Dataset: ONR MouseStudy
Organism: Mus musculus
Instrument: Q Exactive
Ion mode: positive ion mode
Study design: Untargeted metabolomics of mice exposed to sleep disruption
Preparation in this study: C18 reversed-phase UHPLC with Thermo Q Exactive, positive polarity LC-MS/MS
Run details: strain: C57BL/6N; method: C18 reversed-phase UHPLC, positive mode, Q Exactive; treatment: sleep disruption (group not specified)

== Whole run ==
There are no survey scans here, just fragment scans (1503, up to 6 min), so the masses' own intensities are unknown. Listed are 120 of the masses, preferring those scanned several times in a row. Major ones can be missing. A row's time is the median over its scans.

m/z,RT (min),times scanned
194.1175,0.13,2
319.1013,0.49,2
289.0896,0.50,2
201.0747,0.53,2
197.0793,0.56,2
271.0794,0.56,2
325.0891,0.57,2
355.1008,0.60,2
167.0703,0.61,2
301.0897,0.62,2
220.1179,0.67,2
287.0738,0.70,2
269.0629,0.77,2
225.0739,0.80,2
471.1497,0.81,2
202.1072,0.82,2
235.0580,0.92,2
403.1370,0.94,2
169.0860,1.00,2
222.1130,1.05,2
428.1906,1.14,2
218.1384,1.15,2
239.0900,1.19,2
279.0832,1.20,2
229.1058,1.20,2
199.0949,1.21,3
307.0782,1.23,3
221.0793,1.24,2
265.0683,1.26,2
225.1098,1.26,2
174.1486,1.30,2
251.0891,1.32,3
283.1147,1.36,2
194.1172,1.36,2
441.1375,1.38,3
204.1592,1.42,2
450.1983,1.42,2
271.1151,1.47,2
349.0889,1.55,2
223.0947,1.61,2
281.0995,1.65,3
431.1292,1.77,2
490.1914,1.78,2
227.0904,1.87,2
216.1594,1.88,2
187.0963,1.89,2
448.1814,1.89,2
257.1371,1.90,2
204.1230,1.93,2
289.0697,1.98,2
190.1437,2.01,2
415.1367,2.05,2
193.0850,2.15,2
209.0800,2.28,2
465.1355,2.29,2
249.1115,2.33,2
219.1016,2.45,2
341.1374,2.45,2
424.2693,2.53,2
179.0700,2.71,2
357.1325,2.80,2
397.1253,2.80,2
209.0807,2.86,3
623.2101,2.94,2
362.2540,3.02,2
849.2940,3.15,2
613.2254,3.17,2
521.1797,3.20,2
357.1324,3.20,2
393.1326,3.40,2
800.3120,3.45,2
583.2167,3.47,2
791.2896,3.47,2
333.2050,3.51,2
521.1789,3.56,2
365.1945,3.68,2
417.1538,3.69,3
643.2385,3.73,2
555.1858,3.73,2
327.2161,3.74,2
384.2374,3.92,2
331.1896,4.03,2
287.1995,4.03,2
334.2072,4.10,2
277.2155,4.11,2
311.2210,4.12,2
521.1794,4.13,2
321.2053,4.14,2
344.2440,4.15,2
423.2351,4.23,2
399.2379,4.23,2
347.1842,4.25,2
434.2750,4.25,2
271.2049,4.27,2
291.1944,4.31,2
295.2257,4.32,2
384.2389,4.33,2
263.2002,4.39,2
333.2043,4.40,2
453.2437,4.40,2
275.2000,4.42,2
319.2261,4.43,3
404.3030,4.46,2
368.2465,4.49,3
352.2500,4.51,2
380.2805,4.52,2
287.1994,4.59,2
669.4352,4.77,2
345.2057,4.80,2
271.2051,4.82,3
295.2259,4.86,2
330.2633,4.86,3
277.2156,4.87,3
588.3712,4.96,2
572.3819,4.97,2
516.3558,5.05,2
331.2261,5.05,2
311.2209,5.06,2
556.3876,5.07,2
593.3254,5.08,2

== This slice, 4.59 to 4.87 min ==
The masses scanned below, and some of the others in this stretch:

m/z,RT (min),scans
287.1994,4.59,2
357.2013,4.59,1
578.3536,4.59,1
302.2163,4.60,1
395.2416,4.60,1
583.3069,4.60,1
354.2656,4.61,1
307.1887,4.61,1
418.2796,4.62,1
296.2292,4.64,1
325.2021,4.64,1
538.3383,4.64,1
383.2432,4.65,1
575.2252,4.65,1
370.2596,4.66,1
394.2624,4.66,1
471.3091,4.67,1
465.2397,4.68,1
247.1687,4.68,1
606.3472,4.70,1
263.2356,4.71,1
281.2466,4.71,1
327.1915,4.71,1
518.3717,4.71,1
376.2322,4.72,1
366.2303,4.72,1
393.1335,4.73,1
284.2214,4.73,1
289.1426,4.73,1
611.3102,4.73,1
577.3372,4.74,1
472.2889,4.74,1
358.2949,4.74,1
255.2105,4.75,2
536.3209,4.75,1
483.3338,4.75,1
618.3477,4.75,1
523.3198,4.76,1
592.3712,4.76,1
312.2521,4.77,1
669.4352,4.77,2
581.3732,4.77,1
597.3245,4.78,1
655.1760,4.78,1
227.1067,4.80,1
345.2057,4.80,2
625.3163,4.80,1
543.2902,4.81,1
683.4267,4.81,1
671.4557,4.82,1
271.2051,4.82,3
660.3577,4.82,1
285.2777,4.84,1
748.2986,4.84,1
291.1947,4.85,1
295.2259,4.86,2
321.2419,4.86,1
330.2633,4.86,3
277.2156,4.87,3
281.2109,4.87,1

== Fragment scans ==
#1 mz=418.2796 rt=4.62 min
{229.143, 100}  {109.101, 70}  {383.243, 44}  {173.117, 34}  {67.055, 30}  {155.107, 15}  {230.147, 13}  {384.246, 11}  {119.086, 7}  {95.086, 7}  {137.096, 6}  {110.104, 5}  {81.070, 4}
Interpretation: Tentative composition C21H40NO7+.
Peaks: 67.055 C5H7+ | 81.070 C6H9+ | 95.086 C7H11+ | 109.101 C8H13+ | 119.086 C9H11+ | 137.096 C9H13O+ | 155.107 C9H15O2+ | 173.117 C9H17O3+ | 229.143 C12H21O4+ (C9H19NO3 lost) | 383.243 C21H35O6+ (H2O + NH3 lost)

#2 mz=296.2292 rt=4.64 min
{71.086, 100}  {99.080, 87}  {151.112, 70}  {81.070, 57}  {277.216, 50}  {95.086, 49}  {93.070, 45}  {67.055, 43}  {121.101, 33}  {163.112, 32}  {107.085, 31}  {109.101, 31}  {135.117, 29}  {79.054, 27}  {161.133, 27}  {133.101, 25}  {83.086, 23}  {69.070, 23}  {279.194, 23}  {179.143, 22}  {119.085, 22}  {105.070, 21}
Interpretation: Tentative composition C18H31O3+. The selected precursor is its M+1 isotope peak.

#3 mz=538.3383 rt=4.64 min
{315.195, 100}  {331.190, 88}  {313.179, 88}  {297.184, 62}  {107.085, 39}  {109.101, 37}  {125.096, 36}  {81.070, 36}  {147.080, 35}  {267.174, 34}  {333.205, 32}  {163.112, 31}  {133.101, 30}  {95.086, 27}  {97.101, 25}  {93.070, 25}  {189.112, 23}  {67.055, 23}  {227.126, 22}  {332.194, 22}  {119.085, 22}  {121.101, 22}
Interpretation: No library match. No formula scored well. Fragments with one fitting formula: 133.101 C10H13+, 121.101 C9H13+, 119.085 C9H11+, 109.101 C8H13+, 107.085 C8H11+, 97.101 C7H13+, 95.086 C7H11+, 93.070 C7H9+, 81.070 C6H9+, 67.055 C5H7+.

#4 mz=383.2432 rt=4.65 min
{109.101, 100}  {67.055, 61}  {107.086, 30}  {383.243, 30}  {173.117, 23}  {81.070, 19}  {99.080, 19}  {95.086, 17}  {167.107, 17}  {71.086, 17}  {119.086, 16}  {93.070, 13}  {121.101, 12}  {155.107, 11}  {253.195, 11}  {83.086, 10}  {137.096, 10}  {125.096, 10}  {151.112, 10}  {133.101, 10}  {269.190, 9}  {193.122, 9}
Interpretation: Tentative composition C21H35O6+. This ion alone may not settle the call.
Peaks: 67.055 C5H7+ | 71.086 C5H11+ | 81.070 C6H9+ | 83.086 C6H11+ | 93.070 C7H9+ | 95.086 C7H11+ | 99.080 C6H11O+ | 107.086 C8H11+ | 109.101 C8H13+ | 119.086 C9H11+ | 121.101 C9H13+ | 125.096 C8H13O+ | 133.101 C10H13+ | 137.096 C9H13O+ | 151.112 C10H15O+ | 155.107 C9H15O2+ | 167.107 C10H15O2+ | 173.117 C9H17O3+ | 193.122 C12H17O2+ (C9H18O4 lost) | 253.195 C19H25+ | 269.190 C19H25O+ | 383.243 precursor

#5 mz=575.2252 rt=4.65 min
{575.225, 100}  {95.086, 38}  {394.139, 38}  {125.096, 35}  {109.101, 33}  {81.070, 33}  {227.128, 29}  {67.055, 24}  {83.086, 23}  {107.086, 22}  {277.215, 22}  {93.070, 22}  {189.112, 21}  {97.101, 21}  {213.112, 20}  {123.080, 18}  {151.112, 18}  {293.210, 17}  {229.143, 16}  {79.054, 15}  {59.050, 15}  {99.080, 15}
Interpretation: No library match. Candidate ion formulas, none certain: C33H35O9+, score 0.19. Fragments with one fitting formula: 109.101 C8H13+, 107.086 C8H11+, 97.101 C7H13+, 95.086 C7H11+, 93.070 C7H9+, 83.086 C6H11+, 81.070 C6H9+, 79.054 C6H7+, 67.055 C5H7+, 59.050 C3H7O+.

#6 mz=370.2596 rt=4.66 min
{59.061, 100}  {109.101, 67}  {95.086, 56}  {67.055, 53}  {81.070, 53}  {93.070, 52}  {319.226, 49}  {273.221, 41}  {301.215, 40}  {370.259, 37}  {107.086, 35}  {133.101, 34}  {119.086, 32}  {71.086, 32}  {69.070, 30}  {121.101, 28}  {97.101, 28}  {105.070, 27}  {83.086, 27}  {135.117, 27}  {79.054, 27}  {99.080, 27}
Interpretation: Tentative composition C20H36NO5+.
Peaks: 67.055 C5H7+ | 69.070 C5H9+ | 71.086 C5H11+ | 79.054 C6H7+ | 81.070 C6H9+ | 83.086 C6H11+ | 93.070 C7H9+ | 95.086 C7H11+ | 97.101 C7H13+ | 99.080 C6H11O+ | 105.070 C8H9+ | 107.086 C8H11+ | 109.101 C8H13+ | 119.086 C9H11+ | 121.101 C9H13+ | 133.101 C10H13+ | 135.117 C10H15+ | 273.221 C19H29O+ | 370.259 precursor

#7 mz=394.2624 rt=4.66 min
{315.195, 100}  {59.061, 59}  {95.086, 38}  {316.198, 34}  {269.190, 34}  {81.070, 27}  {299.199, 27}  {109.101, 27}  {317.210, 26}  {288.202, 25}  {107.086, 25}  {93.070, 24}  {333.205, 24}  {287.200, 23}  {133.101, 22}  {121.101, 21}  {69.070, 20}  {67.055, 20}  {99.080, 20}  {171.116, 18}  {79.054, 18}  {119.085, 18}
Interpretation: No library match. No formula scored well. Fragments with one fitting formula: 171.116 C13H15+, 133.101 C10H13+, 121.101 C9H13+, 119.085 C9H11+, 109.101 C8H13+, 107.086 C8H11+, 95.086 C7H11+, 93.070 C7H9+, 81.070 C6H9+, 79.054 C6H7+, 69.070 C5H9+, 67.055 C5H7+, 59.061 C2H7N2+.

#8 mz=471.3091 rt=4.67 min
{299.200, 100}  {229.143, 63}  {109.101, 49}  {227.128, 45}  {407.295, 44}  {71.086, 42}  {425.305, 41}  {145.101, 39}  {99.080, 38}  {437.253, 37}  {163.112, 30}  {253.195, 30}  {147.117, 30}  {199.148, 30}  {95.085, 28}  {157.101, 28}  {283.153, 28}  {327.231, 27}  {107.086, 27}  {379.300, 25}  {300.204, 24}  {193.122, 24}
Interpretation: Ion formula C29H43O5+; adduct and structure open.
Peaks: 71.086 C5H11+ | 95.085 C7H11+ | 99.080 C6H11O+ | 107.086 C8H11+ | 109.101 C8H13+ | 145.101 C11H13+ | 147.117 C11H15+ | 157.101 C12H13+ | 163.112 C11H15O+ | 193.122 C12H17O2+ | 199.148 C15H19+ | 227.128 C12H19O4+ | 229.143 C12H21O4+ | 253.195 C19H25+ | 283.153 C15H23O5+ (C14H20 lost) | 299.200 C20H27O2+ (C9H16O3 lost) | 327.231 C22H31O2+ (C7H12O3 lost) | 379.300 C27H39O+ (C2H4O4 lost) | 407.295 C28H39O2+ (CH2O2 + H2O lost) | 425.305 C28H41O3+ (CH2O2 lost)

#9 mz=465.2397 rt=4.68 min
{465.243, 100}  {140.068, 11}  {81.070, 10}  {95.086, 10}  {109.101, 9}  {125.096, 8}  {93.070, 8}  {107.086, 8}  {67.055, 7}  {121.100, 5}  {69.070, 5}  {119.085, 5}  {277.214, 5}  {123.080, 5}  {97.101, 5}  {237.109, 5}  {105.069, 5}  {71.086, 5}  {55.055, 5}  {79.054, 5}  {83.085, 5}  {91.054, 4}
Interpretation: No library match. No formula scored well. Fragments with one fitting formula: 121.100 C9H13+, 119.085 C9H11+, 109.101 C8H13+, 107.086 C8H11+, 105.069 C8H9+, 97.101 C7H13+, 95.086 C7H11+, 93.070 C7H9+, 91.054 C7H7+, 83.085 C6H11+, 81.070 C6H9+, 79.054 C6H7+, 71.086 C5H11+, 69.070 C5H9+, 67.055 C5H7+, 55.055 C4H7+. Often a marker: 91.054 (benzyl or tropylium); isomers are possible.

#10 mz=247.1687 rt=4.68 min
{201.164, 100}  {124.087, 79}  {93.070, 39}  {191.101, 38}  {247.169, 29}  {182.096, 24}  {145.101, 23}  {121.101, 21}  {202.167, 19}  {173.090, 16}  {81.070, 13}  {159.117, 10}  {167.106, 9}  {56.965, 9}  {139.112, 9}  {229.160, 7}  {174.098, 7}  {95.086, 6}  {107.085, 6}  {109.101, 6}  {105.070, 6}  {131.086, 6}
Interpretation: Ion formula C16H23O2+; adduct and structure open.
Peaks: 81.070 C6H9+ (C10H14O2 lost) | 93.070 C7H9+ (C9H14O2 lost) | 95.086 C7H11+ (C9H12O2 lost) | 105.070 C8H9+ (C8H14O2 lost) | 107.085 C8H11+ (C8H12O2 lost) | 109.101 C8H13+ (C8H10O2 lost) | 121.101 C9H13+ (C7H10O2 lost) | 131.086 C10H11+ (C6H12O2 lost) | 139.112 C9H15O+ (C7H8O lost) | 145.101 C11H13+ (C5H10O2 lost) | 159.117 C12H15+ (C4H8O2 lost) | 167.106 C10H15O2+ (C6H8 lost) | 201.164 C15H21+ (CH2O2 lost) | 229.160 C16H21O+ (H2O lost) | 247.169 precursor

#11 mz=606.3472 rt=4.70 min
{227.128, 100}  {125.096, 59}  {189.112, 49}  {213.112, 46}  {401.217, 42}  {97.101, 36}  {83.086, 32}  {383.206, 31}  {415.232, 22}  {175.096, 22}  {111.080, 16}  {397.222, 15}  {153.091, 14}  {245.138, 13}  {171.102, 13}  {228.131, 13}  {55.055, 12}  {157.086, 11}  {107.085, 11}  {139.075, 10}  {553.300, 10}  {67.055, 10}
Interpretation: Tentative composition C29H52NO12+.
Peaks: 55.055 C4H7+ | 67.055 C5H7+ | 83.086 C6H11+ | 97.101 C7H13+ | 107.085 C8H11+ | 111.080 C7H11O+ | 125.096 C8H13O+ | 139.075 C8H11O2+ | 153.091 C9H13O2+ | 157.086 C8H13O3+ | 171.102 C9H15O3+ | 175.096 C8H15O4+ | 189.112 C9H17O4+ | 213.112 C11H17O4+ | 227.128 C12H19O4+ | 245.138 C12H21O5+ | 383.206 C20H31O7+ | 397.222 C21H33O7+ | 401.217 C20H33O8+ | 415.232 C21H35O8+ (C8H17NO4 lost) | 553.300 C29H45O10+ (2 H2O + NH3 lost)

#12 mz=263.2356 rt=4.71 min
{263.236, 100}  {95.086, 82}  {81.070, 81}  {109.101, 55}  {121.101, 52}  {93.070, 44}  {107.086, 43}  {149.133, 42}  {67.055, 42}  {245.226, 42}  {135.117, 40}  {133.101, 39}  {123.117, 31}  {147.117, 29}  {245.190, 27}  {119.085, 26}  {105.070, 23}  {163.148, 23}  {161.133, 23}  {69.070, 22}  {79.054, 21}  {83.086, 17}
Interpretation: Ion formula C18H31O+; adduct and structure open. Class: Fatty Acyls.
Peaks: 67.055 C5H7+ (C13H24O lost) | 69.070 C5H9+ (C13H22O lost) | 79.054 C6H7+ (C12H24O lost) | 81.070 C6H9+ (C12H22O lost) | 83.086 C6H11+ (C12H20O lost) | 93.070 C7H9+ (C11H22O lost) | 95.086 C7H11+ (C11H20O lost) | 105.070 C8H9+ (C10H22O lost) | 107.086 C8H11+ (C10H20O lost) | 109.101 C8H13+ (C10H18O lost) | 119.085 C9H11+ (C9H20O lost) | 121.101 C9H13+ (C9H18O lost) | 123.117 C9H15+ (C9H16O lost) | 133.101 C10H13+ (C8H18O lost) | 135.117 C10H15+ (C8H16O lost) | 147.117 C11H15+ (C7H16O lost) | 149.133 C11H17+ (C7H14O lost) | 161.133 C12H17+ (C6H14O lost) | 163.148 C12H19+ (C6H12O lost) | 245.226 C18H29+ (H2O lost) | 263.236 precursor

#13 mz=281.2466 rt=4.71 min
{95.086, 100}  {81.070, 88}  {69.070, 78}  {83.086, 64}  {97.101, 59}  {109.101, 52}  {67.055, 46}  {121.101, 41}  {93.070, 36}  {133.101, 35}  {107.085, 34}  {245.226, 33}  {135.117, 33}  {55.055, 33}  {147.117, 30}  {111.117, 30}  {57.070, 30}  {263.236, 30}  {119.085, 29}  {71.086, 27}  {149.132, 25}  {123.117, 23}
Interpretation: Ion formula C18H33O2+; adduct and structure open.
Peaks: 55.055 C4H7+ | 57.070 C4H9+ | 67.055 C5H7+ | 69.070 C5H9+ | 71.086 C5H11+ | 81.070 C6H9+ | 83.086 C6H11+ (C12H22O2 lost) | 93.070 C7H9+ (C11H24O2 lost) | 95.086 C7H11+ (C11H22O2 lost) | 97.101 C7H13+ (C11H20O2 lost) | 107.085 C8H11+ (C10H22O2 lost) | 109.101 C8H13+ (C10H20O2 lost) | 111.117 C8H15+ (C10H18O2 lost) | 119.085 C9H11+ | 121.101 C9H13+ (C9H20O2 lost) | 123.117 C9H15+ (C9H18O2 lost) | 133.101 C10H13+ | 135.117 C10H15+ (C8H18O2 lost) | 147.117 C11H15+ | 149.132 C11H17+ (C7H16O2 lost) | 245.226 C18H29+ (2 H2O lost) | 263.236 C18H31O+ (H2O lost)

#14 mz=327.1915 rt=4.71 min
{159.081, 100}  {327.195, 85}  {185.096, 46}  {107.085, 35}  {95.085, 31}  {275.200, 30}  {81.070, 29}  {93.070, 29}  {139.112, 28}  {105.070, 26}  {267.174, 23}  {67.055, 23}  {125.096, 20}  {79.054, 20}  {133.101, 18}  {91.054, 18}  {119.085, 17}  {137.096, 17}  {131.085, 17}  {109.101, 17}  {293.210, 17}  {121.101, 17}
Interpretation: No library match. Candidate ion formulas, none certain: C16H27N2O5+, score 0.13. Fragments with one fitting formula: 133.101 C10H13+, 131.085 C10H11+, 121.101 C9H13+, 119.085 C9H11+, 109.101 C8H13+, 107.085 C8H11+, 105.070 C8H9+, 95.085 C7H11+, 93.070 C7H9+, 91.054 C7H7+, 81.070 C6H9+, 79.054 C6H7+, 67.055 C5H7+. Often a marker: 91.054 (benzyl or tropylium); isomers are possible.

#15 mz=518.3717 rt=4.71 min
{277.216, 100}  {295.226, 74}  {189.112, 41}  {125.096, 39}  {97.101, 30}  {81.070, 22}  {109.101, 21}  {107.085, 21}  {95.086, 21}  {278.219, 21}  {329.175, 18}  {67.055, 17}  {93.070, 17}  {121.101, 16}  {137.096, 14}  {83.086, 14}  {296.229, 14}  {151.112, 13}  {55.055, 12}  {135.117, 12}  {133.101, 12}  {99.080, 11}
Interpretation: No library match. No formula scored well. Fragments with one fitting formula: 135.117 C10H15+, 133.101 C10H13+, 121.101 C9H13+, 109.101 C8H13+, 107.085 C8H11+, 97.101 C7H13+, 95.086 C7H11+, 93.070 C7H9+, 83.086 C6H11+, 81.070 C6H9+, 67.055 C5H7+, 55.055 C4H7+.

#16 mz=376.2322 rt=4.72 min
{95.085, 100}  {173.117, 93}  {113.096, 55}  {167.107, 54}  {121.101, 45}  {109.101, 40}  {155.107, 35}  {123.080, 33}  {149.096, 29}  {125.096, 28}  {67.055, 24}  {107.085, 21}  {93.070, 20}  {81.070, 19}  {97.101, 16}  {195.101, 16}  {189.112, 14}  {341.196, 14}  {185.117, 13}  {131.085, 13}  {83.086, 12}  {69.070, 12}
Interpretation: Tentative composition C18H34NO7+.
Peaks: 67.055 C5H7+ | 69.070 C5H9+ | 81.070 C6H9+ | 83.086 C6H11+ | 93.070 C7H9+ | 95.085 C7H11+ | 97.101 C7H13+ | 107.085 C8H11+ | 109.101 C8H13+ | 113.096 C7H13O+ | 121.101 C9H13+ | 123.080 C8H11O+ | 125.096 C8H13O+ | 131.085 C10H11+ | 149.096 C10H13O+ | 155.107 C9H15O2+ | 167.107 C10H15O2+ | 173.117 C9H17O3+ | 185.117 C10H17O3+ (C8H17NO4 lost) | 189.112 C9H17O4+ (C9H17NO3 lost) | 195.101 C11H15O3+ | 341.196 C18H29O6+ (H2O + NH3 lost)

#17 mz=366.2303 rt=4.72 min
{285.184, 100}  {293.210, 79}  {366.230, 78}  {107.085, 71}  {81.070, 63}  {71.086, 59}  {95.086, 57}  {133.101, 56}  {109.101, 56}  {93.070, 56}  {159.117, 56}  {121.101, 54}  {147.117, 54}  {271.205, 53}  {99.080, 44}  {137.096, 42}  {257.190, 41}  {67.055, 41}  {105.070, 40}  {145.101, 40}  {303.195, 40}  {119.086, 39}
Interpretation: Tentative composition C20H32NO5+.
Peaks: 67.055 C5H7+ | 71.086 C5H11+ | 81.070 C6H9+ | 93.070 C7H9+ | 95.086 C7H11+ | 99.080 C6H11O+ | 105.070 C8H9+ | 107.085 C8H11+ | 109.101 C8H13+ | 119.086 C9H11+ | 121.101 C9H13+ | 133.101 C10H13+ | 137.096 C9H13O+ | 145.101 C11H13+ | 147.117 C11H15+ | 159.117 C12H15+ | 257.190 C18H25O+ (C2H7NO4 lost) | 271.205 C19H27O+ (CH5NO4 lost) | 285.184 C19H25O2+ | 293.210 C18H29O3+ (C2H3NO2 lost) | 303.195 C19H27O3+ (CH5NO2 lost) | 366.230 precursor

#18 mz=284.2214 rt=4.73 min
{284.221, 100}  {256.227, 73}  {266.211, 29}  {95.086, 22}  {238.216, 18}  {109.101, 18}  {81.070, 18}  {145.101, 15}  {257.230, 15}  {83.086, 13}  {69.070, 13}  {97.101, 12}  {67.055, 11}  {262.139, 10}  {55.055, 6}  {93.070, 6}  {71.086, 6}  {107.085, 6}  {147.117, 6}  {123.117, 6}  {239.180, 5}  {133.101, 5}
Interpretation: Ion formula C16H30NO3+; adduct and structure open.
Peaks: 55.055 C4H7+ | 67.055 C5H7+ | 69.070 C5H9+ | 71.086 C5H11+ | 81.070 C6H9+ | 83.086 C6H11+ | 93.070 C7H9+ (C9H21NO3 lost) | 95.086 C7H11+ (C9H19NO3 lost) | 97.101 C7H13+ (C9H17NO3 lost) | 107.085 C8H11+ (C8H19NO3 lost) | 109.101 C8H13+ (C8H17NO3 lost) | 123.117 C9H15+ (C7H15NO3 lost) | 133.101 C10H13+ | 145.101 C11H13+ | 147.117 C11H15+ | 238.216 C15H28NO+ (CH2O2 lost) | 256.227 C15H30NO2+ (CO lost) | 266.211 C16H28NO2+ (H2O lost) | 284.221 precursor

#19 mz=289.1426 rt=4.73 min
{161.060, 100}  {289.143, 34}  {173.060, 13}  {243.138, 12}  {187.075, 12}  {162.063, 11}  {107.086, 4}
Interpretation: Likely formula C17H20O4 ([M+H]+, ion C17H21O4+).
Peaks: 107.086 C8H11+ (C9H10O4 lost) | 161.060 C10H9O2+ (C7H12O2 lost) | 173.060 C11H9O2+ (C6H12O2 lost) | 187.075 C12H11O2+ (C5H10O2 lost) | 243.138 C16H19O2+ (CH2O2 lost) | 289.143 precursor
Structure candidates for C17H20O4 [M+H]+, most likely first: CC1(C(=O)O)CCCC2(C)c3ccc(O)cc3C(=O)CC12: 0.44 | none of these: 0.56

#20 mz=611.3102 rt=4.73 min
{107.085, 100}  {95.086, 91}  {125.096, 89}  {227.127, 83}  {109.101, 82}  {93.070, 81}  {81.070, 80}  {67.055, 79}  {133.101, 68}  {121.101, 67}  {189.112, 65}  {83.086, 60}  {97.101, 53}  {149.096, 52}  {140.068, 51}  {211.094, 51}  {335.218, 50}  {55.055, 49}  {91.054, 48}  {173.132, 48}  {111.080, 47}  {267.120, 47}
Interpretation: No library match. No formula scored well. Fragments with one fitting formula: 173.132 C13H17+, 133.101 C10H13+, 121.101 C9H13+, 109.101 C8H13+, 107.085 C8H11+, 97.101 C7H13+, 95.086 C7H11+, 93.070 C7H9+, 91.054 C7H7+, 83.086 C6H11+, 81.070 C6H9+, 67.055 C5H7+, 55.055 C4H7+. Often a marker: 91.054 (benzyl or tropylium); isomers are possible.

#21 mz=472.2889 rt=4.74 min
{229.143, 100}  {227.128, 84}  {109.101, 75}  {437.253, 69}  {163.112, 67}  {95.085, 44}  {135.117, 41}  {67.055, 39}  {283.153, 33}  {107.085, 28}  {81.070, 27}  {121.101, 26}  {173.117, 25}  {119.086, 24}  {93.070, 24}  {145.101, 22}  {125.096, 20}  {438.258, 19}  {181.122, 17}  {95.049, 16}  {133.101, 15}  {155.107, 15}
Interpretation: Likely formula C24H38O8 ([M+NH4]+, ion C24H42NO8+).
Peaks: 67.055 C5H7+ | 81.070 C6H9+ | 93.070 C7H9+ | 95.049 C6H7O+ | 95.085 C7H11+ | 107.085 C8H11+ | 109.101 C8H13+ | 119.086 C9H11+ | 121.101 C9H13+ | 125.096 C8H13O+ | 133.101 C10H13+ | 135.117 C10H15+ | 145.101 C11H13+ | 155.107 C9H15O2+ | 163.112 C11H15O+ | 173.117 C9H17O3+ | 181.122 C11H17O2+ | 227.128 C12H19O4+ | 229.143 C12H21O4+ | 283.153 C15H23O5+ (C9H19NO3 lost) | 437.253 C24H37O7+ (H2O + NH3 lost)

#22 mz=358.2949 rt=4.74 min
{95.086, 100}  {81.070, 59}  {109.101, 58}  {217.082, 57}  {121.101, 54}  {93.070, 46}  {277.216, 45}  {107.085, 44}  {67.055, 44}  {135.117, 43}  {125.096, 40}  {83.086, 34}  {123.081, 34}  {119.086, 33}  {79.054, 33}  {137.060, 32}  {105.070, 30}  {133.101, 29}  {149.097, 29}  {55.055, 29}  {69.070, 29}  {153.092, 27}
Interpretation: Ion formula C20H40NO4+; adduct and structure open.
Peaks: 55.055 C4H7+ | 67.055 C5H7+ | 69.070 C5H9+ | 79.054 C6H7+ | 81.070 C6H9+ | 83.086 C6H11+ | 93.070 C7H9+ | 95.086 C7H11+ | 105.070 C8H9+ | 107.085 C8H11+ | 109.101 C8H13+ | 119.086 C9H11+ | 121.101 C9H13+ | 123.081 C8H11O+ | 125.096 C8H13O+ | 133.101 C10H13+ | 135.117 C10H15+ | 137.060 C8H9O2+ | 149.097 C10H13O+ | 153.092 C9H13O2+ | 277.216 C18H29O2+

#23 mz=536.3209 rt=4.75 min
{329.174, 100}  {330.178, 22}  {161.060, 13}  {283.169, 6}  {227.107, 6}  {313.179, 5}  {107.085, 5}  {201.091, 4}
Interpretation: Tentative composition C29H46NO8+.
Peaks: 107.085 C8H11+ | 161.060 C10H9O2+ | 201.091 C13H13O2+ | 227.107 C15H15O2+ | 283.169 C19H23O2+ | 313.179 C20H25O3+ | 329.174 C20H25O4+

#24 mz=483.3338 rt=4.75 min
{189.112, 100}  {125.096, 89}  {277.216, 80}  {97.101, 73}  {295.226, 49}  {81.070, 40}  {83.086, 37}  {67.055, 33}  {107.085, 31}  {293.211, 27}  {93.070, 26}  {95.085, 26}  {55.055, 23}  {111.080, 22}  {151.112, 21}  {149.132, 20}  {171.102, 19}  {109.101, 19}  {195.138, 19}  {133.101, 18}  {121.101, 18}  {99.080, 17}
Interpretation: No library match. Candidate ion formulas, none certain: C27H47O7+, score 0.15. Fragments with one fitting formula: 149.132 C11H17+, 133.101 C10H13+, 121.101 C9H13+, 109.101 C8H13+, 107.085 C8H11+, 97.101 C7H13+, 95.085 C7H11+, 93.070 C7H9+, 83.086 C6H11+, 81.070 C6H9+, 67.055 C5H7+, 55.055 C4H7+.

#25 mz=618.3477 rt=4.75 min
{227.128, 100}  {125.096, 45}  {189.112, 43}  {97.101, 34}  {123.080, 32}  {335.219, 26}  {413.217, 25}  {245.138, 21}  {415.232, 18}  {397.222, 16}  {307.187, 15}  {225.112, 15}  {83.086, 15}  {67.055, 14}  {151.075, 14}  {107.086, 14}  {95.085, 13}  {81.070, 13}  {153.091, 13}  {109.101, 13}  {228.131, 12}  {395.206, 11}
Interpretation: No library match. No formula scored well. Fragments with one fitting formula: 109.101 C8H13+, 107.086 C8H11+, 97.101 C7H13+, 95.085 C7H11+, 83.086 C6H11+, 81.070 C6H9+, 67.055 C5H7+.

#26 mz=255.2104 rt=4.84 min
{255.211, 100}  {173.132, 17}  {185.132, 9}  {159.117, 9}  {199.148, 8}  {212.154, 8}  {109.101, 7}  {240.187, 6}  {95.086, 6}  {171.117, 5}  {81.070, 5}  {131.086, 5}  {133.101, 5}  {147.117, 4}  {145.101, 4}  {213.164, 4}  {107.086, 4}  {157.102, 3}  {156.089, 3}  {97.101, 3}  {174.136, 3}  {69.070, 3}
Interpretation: Ion formula C19H27+; adduct and structure open.
Peaks: 69.070 C5H9+ (C14H18 lost) | 81.070 C6H9+ (C13H18 lost) | 95.086 C7H11+ (C12H16 lost) | 97.101 C7H13+ (C12H14 lost) | 107.086 C8H11+ (C11H16 lost) | 109.101 C8H13+ (C11H14 lost) | 131.086 C10H11+ (C9H16 lost) | 133.101 C10H13+ (C9H14 lost) | 145.101 C11H13+ (C8H14 lost) | 147.117 C11H15+ (C8H12 lost) | 157.102 C12H13+ (C7H14 lost) | 159.117 C12H15+ (C7H12 lost) | 171.117 C13H15+ (C6H12 lost) | 173.132 C13H17+ (C6H10 lost) | 185.132 C14H17+ (C5H10 lost) | 199.148 C15H19+ (C4H8 lost) | 213.164 C16H21+ (C3H6 lost) | 240.187 C18H24+• | 255.211 precursor

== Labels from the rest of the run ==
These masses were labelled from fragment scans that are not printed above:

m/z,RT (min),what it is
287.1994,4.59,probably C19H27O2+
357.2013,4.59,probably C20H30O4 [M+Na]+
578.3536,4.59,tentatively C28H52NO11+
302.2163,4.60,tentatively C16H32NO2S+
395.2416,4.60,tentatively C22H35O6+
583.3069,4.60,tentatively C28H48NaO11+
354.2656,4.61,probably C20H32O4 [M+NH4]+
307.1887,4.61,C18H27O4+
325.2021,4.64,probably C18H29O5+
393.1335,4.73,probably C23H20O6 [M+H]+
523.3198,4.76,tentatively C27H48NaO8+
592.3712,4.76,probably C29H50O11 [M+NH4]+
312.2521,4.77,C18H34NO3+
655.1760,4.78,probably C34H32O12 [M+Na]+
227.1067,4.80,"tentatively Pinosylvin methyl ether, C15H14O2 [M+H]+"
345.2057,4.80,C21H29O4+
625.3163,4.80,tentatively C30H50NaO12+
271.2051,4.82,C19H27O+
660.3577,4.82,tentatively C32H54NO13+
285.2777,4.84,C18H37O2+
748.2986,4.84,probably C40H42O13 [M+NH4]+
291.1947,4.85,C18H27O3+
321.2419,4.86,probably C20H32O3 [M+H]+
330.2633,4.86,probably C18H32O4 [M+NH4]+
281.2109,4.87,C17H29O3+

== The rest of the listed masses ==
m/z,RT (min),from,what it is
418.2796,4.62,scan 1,tentatively C21H40NO7+
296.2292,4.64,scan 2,perhaps an isotope peak of C18H31O3+
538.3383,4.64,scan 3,not assigned
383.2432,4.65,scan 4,tentatively C21H35O6+
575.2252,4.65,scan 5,not assigned
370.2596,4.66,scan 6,tentatively C20H36NO5+
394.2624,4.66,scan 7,not assigned
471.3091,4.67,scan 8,C29H43O5+
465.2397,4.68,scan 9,not assigned
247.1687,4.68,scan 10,C16H23O2+
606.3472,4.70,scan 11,tentatively C29H52NO12+
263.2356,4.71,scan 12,C18H31O+
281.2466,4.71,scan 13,C18H33O2+
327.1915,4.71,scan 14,not assigned
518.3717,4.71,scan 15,not assigned
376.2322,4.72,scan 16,tentatively C18H34NO7+
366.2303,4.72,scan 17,tentatively C20H32NO5+
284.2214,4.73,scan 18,C16H30NO3+
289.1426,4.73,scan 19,probably C17H20O4 [M+H]+
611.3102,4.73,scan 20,not assigned
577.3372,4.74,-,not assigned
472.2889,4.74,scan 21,probably C24H38O8 [M+NH4]+
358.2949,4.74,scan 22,C20H40NO4+
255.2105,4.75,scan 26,C19H27+
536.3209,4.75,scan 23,tentatively C29H46NO8+
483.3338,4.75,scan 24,not assigned
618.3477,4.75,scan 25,not assigned
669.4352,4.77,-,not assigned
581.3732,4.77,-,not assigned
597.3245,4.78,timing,probably [M+Na]+ of the molecule that gives 592.3712 (C29H50O11)
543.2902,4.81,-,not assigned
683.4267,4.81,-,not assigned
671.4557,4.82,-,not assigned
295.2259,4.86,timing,probably [M+H-H2O]+ of the molecule that gives 330.2633 (C18H32O4)
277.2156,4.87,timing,probably [M+H-2H2O]+ of the molecule that gives 330.2633 (C18H32O4)

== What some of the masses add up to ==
- At 4.76 min, 2 masses probably come from one molecule, C29H50O11: 592.3712 [M+NH4]+ and 597.3245 [M+Na]+.
- At 4.86 min, 3 masses probably come from one molecule, C18H32O4: 330.2633 [M+NH4]+, 295.2259 [M+H-H2O]+ and 277.2156 [M+H-2H2O]+.